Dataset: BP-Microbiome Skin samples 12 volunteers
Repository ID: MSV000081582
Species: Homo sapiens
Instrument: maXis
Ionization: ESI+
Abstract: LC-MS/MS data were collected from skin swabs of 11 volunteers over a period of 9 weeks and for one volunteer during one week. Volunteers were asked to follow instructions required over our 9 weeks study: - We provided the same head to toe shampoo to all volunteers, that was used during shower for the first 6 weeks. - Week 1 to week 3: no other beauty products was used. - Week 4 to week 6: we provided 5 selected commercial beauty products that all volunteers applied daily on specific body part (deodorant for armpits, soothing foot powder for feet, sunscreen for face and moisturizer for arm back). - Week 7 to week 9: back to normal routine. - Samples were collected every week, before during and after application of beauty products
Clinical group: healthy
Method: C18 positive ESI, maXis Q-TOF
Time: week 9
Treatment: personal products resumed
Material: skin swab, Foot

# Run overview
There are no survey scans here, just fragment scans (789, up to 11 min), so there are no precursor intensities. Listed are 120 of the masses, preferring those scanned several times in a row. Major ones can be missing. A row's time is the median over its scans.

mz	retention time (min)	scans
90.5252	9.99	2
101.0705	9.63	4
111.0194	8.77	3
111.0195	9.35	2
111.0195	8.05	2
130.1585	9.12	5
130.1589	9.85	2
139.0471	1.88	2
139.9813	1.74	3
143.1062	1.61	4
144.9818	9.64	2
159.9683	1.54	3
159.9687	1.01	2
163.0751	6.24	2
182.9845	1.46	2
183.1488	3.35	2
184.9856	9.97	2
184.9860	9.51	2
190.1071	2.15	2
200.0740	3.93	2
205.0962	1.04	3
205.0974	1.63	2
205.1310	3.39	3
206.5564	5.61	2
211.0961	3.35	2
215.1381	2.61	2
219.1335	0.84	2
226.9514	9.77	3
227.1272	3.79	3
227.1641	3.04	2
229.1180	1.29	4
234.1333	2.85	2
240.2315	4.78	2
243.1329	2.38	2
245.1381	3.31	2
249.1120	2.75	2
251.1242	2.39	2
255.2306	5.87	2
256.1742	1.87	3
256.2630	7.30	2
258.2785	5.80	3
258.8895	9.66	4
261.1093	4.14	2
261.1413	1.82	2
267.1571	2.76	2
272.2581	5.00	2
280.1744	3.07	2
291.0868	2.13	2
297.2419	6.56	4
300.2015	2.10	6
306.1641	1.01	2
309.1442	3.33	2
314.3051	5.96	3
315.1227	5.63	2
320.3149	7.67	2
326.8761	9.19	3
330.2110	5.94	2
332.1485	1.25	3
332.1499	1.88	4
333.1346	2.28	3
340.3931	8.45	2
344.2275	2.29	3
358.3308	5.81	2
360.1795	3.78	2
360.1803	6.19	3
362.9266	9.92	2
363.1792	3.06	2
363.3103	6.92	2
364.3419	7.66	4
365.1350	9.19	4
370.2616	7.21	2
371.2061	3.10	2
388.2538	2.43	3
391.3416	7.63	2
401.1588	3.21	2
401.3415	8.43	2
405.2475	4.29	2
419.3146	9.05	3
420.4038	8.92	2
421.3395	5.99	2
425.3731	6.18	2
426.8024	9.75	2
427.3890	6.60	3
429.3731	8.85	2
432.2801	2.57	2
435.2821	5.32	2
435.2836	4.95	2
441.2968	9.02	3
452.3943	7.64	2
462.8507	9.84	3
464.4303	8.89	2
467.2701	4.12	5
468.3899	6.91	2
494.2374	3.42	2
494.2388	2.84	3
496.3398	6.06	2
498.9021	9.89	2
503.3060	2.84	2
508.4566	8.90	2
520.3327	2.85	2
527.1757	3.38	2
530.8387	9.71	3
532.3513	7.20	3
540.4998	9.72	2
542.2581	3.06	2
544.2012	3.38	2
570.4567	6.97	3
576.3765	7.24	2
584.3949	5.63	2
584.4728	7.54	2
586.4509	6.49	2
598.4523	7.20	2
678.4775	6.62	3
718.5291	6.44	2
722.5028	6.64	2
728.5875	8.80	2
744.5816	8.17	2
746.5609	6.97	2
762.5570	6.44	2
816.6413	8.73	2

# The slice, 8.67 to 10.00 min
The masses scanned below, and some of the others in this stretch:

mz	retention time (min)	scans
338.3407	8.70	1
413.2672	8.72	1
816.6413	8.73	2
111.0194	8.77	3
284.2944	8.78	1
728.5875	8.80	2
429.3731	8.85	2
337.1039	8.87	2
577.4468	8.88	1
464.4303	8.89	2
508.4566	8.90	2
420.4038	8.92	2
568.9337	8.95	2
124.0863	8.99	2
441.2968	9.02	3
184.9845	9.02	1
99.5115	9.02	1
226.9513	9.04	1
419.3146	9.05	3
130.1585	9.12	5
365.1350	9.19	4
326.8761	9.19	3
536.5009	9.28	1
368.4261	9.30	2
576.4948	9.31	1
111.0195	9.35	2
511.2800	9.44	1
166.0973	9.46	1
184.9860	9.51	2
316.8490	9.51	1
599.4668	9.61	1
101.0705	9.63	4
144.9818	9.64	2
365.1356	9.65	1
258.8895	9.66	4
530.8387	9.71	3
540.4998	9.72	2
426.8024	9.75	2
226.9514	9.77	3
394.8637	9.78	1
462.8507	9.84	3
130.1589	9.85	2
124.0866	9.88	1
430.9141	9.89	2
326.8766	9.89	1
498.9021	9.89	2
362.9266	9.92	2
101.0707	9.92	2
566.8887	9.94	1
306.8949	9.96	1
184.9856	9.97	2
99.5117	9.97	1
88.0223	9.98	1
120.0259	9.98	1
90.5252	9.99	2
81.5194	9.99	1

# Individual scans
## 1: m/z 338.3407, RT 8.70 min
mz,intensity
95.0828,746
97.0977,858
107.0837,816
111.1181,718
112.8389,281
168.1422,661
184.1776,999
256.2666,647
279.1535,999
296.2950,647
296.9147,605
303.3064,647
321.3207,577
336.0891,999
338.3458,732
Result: Best ion formula, uncertain: C22H44NO+. A better scan would help confirm this. Some main peaks are unassigned, so the spectrum may be mixed.

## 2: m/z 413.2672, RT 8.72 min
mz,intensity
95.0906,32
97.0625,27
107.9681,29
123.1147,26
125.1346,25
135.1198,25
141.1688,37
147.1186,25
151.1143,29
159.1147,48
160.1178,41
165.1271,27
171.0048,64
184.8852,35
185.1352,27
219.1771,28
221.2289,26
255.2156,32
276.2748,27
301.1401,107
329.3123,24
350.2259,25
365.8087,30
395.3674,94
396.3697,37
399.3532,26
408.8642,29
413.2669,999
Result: Best ion formula, uncertain: C24H38NaO4+.

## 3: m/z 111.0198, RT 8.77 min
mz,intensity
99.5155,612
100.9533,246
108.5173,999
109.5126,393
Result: Best ion formula, uncertain: C2H8O3P+. A better scan would help confirm this. Some main peaks are unassigned, so the spectrum may be mixed.

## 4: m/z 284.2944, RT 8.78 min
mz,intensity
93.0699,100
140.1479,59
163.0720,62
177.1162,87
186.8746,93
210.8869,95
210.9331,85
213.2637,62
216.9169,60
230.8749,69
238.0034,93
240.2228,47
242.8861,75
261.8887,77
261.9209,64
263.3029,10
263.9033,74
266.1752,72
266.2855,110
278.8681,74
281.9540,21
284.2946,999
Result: Ion formula C18H38NO+; adduct and structure open.

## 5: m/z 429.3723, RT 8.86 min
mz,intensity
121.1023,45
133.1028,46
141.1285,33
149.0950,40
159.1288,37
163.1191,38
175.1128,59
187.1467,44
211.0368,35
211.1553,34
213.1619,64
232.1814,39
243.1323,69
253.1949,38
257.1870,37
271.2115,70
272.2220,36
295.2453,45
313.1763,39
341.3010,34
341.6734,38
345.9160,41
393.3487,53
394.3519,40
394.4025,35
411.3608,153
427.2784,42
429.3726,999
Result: Best ion formula, uncertain: C29H49O2+.

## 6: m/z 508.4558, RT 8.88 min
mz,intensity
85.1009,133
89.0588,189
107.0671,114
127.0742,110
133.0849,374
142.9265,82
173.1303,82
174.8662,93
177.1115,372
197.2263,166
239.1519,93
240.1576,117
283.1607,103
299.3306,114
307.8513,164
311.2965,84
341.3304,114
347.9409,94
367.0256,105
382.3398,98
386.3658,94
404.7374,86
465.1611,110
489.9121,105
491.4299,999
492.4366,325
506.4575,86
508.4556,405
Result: [M+NH4]+ of C28H58O6; a weak lead is 2-[2-[2-[2-(2-octadecoxyethoxy)ethoxy]ethoxy]ethoxy]ethanol, CCCCCCCCCCCCCCCCCCOCCOCCOCCOCCOCCO or something close to it. (p = 0.51). Likely class: Organooxygen compounds. A better scan would help confirm this.
Structure candidates for C28H58O6 [M+NH4]+, most likely first: 2-[2-[2-[2-(2-octadecoxyethoxy)ethoxy]ethoxy]ethoxy]ethanol, CCCCCCCCCCCCCCCCCCOCCOCCOCCOCCOCCO: 0.40; not listed: 0.60
Peak assignments: 85.1009 = C6H13+; 127.0742 = C7H11O2+; 197.2263 = C14H29+; 299.3306 = C20H43O+; 491.4299 = C28H59O6+ loss of NH3; 508.4556 = C28H62NO6+ (precursor)

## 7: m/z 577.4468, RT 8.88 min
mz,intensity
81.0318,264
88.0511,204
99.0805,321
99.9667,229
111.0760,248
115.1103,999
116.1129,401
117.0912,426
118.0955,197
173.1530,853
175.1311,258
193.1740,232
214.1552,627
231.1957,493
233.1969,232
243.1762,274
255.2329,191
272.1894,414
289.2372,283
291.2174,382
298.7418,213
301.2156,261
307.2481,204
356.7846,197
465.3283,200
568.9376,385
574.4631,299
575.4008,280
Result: Best ion formula, uncertain: C35H61O6+. (p = 0.58).
Peak assignments: 99.0805 = C6H11O+; 115.1103 = C7H15O+; 117.0912 = C6H13O2+; 173.1530 = C10H21O2+; 175.1311 = C9H19O3+; 231.1957 = C13H27O3+; 243.1762 = C17H23O+; 255.2329 = C16H31O2+; 289.2372 = C16H33O4+; 291.2174 = C15H31O5+; 301.2156 = C20H29O2+; 307.2481 = C16H35O5+

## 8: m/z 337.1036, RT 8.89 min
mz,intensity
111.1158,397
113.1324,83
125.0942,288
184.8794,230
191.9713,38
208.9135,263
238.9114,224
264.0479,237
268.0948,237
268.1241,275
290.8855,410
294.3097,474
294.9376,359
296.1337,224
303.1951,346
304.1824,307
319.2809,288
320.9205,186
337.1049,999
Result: By mass alone: 113.1324 C8H17+, 111.1158 C8H15+.

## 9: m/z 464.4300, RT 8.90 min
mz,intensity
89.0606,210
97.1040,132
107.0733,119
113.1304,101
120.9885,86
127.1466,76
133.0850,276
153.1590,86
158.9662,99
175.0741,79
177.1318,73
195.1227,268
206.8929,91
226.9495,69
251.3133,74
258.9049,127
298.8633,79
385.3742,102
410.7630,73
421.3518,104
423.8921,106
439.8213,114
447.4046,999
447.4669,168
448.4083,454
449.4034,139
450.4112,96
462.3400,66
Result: Likely formula C26H54O5 ([M+NH4]+, ion C26H58NO5+). A better scan would help confirm this. (p = 0.70).
Structure candidates for C26H54O5 [M+NH4]+, most likely first: 2-[2-[2-(2-octadecoxyethoxy)ethoxy]ethoxy]ethanol, CCCCCCCCCCCCCCCCCCOCCOCCOCCOCCO: 0.24; not listed: 0.76
Peak assignments: 127.1466 = C9H19+; 195.1227 = C8H19O5+; 447.4046 = C26H55O5+ loss of NH3

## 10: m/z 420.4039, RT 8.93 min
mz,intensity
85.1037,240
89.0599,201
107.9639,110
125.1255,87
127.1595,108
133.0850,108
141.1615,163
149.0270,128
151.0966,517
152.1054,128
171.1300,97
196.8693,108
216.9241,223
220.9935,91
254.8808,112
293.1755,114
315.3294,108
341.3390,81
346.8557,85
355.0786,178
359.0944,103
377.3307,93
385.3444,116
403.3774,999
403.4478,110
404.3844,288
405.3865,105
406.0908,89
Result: Best ion formula, uncertain: C24H54NO4+. A better scan would help confirm this.

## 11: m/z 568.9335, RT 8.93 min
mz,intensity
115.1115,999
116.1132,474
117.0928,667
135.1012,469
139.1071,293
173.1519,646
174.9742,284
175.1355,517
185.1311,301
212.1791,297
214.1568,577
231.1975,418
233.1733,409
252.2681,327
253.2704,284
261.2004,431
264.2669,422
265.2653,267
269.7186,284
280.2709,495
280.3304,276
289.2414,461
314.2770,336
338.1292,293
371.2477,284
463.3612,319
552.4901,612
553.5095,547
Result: By mass alone: 135.1012 C6H15O3+.

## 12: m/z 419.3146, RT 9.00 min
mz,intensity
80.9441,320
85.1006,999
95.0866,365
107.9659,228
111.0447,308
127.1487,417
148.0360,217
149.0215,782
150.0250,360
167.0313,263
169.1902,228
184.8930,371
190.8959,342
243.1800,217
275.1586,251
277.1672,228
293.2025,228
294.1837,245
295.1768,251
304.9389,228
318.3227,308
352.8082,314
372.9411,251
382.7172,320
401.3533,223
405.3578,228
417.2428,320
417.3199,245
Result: Best ion formula, uncertain: C26H43O4+. Some main peaks are unassigned, so the spectrum may be mixed.

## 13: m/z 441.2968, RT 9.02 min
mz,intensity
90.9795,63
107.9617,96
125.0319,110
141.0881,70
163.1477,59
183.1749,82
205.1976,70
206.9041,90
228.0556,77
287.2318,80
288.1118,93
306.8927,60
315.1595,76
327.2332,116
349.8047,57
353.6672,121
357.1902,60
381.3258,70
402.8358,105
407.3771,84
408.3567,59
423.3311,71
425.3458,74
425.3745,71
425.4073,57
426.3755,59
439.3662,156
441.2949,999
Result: Best ion formula, uncertain: C26H42NaO4+. Another ion of the same compound would help confirm this.

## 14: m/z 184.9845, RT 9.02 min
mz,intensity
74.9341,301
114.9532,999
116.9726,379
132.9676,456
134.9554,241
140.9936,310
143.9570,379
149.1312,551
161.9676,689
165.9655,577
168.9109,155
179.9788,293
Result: Likely inorganic or metal-containing ion. A better scan would help confirm this. (p = 0.77)

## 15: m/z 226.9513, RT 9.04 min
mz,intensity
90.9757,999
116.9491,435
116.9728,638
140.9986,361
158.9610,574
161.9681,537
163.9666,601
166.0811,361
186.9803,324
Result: Likely salt cluster ion. A better scan would help confirm this. (p = 0.78)

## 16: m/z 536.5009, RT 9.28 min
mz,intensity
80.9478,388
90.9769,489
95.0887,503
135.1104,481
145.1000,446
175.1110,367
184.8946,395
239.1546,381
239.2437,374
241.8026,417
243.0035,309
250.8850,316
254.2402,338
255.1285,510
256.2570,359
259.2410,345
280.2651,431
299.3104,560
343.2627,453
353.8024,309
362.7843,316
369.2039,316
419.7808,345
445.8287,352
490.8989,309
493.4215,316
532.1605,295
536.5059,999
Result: Best ion formula, uncertain: C34H66NO3+. A better scan would help confirm this. Some main peaks are unassigned, so the spectrum may be mixed.

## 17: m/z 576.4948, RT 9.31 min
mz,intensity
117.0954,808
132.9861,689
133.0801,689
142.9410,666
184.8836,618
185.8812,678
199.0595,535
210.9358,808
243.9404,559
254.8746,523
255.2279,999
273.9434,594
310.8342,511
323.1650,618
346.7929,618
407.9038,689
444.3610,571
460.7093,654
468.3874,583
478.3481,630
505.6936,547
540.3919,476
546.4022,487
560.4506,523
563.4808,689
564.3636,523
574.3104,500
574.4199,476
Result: Best ion formula, uncertain: C34H67NNaO4+. Another ion of the same compound would help confirm this. Some main peaks are unassigned, so the spectrum may be mixed.

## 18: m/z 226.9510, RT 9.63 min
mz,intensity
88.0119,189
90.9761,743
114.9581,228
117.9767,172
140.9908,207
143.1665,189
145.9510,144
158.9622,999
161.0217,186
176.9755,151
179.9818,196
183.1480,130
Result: Likely salt cluster ion. A better scan would help confirm this. (p = 0.95)

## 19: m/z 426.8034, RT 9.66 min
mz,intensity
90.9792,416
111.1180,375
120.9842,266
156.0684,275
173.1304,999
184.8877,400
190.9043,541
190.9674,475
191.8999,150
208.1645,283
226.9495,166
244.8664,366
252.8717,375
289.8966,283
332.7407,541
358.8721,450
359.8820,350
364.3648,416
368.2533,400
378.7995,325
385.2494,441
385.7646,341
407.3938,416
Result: Mass differences fit CH4S to 378.7995. By mass alone: 111.1180 C8H15+.

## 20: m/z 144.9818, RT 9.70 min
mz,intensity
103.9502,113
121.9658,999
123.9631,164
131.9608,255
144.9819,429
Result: Likely inorganic or metal-containing ion. (p = 0.80)

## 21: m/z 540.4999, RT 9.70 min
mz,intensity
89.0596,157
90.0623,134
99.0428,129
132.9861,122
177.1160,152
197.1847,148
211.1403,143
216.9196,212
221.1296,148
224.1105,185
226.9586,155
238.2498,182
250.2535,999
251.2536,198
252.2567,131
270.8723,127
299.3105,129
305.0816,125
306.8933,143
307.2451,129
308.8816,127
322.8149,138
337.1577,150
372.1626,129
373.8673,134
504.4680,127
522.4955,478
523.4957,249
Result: Ion formula C33H66NO4+; adduct and structure open. Some main peaks are unassigned, so the spectrum may be mixed.

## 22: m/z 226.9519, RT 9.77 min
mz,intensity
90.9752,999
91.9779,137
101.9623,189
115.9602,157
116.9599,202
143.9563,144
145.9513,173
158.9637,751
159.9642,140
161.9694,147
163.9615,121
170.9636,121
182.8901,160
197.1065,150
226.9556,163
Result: Likely salt cluster ion. A better scan would help confirm this. (p = 0.95)

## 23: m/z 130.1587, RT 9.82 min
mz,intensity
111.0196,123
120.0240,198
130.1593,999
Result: Best ion formula, uncertain: C8H20N+. A better scan would help confirm this.

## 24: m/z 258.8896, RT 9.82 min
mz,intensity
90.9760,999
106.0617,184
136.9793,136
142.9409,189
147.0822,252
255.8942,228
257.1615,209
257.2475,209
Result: Best ion formula, uncertain: C7H3Cl4O2+. A better scan would help confirm this. Some main peaks are unassigned, so the spectrum may be mixed.

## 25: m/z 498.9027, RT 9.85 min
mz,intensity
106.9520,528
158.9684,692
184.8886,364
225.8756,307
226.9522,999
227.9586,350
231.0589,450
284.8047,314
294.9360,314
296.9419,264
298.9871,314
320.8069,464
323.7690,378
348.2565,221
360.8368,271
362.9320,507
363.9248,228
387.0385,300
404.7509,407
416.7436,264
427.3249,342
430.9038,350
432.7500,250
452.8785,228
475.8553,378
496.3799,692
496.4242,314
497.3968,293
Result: Likely salt cluster ion. A better scan would help confirm this. (p = 0.69)

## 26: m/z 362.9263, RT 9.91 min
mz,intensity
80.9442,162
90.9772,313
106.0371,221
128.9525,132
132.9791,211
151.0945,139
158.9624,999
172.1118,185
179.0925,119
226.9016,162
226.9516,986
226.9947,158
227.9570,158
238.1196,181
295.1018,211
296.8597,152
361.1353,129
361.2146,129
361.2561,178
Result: Likely salt cluster ion. A better scan would help confirm this. (p = 0.78)

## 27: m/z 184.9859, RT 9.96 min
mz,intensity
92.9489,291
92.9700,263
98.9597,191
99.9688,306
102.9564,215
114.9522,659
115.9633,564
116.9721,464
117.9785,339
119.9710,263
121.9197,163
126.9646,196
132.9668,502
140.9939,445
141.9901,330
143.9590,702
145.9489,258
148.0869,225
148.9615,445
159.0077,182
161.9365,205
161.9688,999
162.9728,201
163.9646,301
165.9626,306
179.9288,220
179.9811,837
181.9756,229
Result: Likely inorganic or metal-containing ion. A better scan would help confirm this. (p = 0.78)

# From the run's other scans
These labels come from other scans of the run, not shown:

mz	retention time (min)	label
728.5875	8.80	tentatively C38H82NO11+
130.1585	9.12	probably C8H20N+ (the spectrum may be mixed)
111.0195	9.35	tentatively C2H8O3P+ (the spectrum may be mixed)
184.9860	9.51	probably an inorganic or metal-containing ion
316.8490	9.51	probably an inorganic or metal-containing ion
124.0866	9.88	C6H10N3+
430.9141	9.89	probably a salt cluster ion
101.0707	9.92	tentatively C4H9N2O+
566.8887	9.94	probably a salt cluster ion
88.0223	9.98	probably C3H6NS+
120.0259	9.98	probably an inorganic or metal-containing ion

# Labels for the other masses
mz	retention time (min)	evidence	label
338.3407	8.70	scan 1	tentatively C22H44NO+ (the spectrum may be mixed)
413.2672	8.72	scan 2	tentatively C24H38NaO4+
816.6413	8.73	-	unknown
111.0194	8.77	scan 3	tentatively C2H8O3P+ (the spectrum may be mixed)
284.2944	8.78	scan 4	probably C18H38NO+
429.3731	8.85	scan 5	tentatively C29H49O2+
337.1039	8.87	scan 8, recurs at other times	unknown (perhaps background, or a peak's tail)
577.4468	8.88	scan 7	tentatively C35H61O6+
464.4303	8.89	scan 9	probably C26H54O5 [M+NH4]+
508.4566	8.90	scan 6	tentatively 2-[2-[2-[2-(2-octadecoxyethoxy)ethoxy]ethoxy]ethoxy]ethanol or an isomer, C28H58O6 [M+NH4]+, usually a lab contaminant
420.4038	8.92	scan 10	tentatively C24H54NO4+
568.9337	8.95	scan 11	unknown
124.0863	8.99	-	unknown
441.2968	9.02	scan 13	tentatively C26H42NaO4+
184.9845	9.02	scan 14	probably an inorganic or metal-containing ion
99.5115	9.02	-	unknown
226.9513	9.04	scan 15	probably a salt cluster ion
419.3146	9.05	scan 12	tentatively C26H43O4+ (the spectrum may be mixed)
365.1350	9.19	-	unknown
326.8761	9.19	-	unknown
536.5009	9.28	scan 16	tentatively C34H66NO3+ (the spectrum may be mixed)
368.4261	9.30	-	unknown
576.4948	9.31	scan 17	tentatively C34H67NNaO4+ (the spectrum may be mixed)
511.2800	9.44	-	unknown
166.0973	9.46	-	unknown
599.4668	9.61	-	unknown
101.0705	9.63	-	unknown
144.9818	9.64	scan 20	probably an inorganic or metal-containing ion
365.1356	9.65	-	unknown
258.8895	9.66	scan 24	tentatively C7H3Cl4O2+ (the spectrum may be mixed)
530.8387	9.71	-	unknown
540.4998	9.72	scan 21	probably C33H66NO4+ (the spectrum may be mixed)
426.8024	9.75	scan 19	unknown
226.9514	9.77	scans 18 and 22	probably a salt cluster ion
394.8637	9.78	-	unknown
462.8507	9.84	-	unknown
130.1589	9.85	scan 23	tentatively C8H20N+
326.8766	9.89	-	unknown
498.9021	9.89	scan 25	probably a salt cluster ion
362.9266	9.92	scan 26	probably a salt cluster ion
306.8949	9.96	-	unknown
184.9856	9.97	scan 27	probably an inorganic or metal-containing ion
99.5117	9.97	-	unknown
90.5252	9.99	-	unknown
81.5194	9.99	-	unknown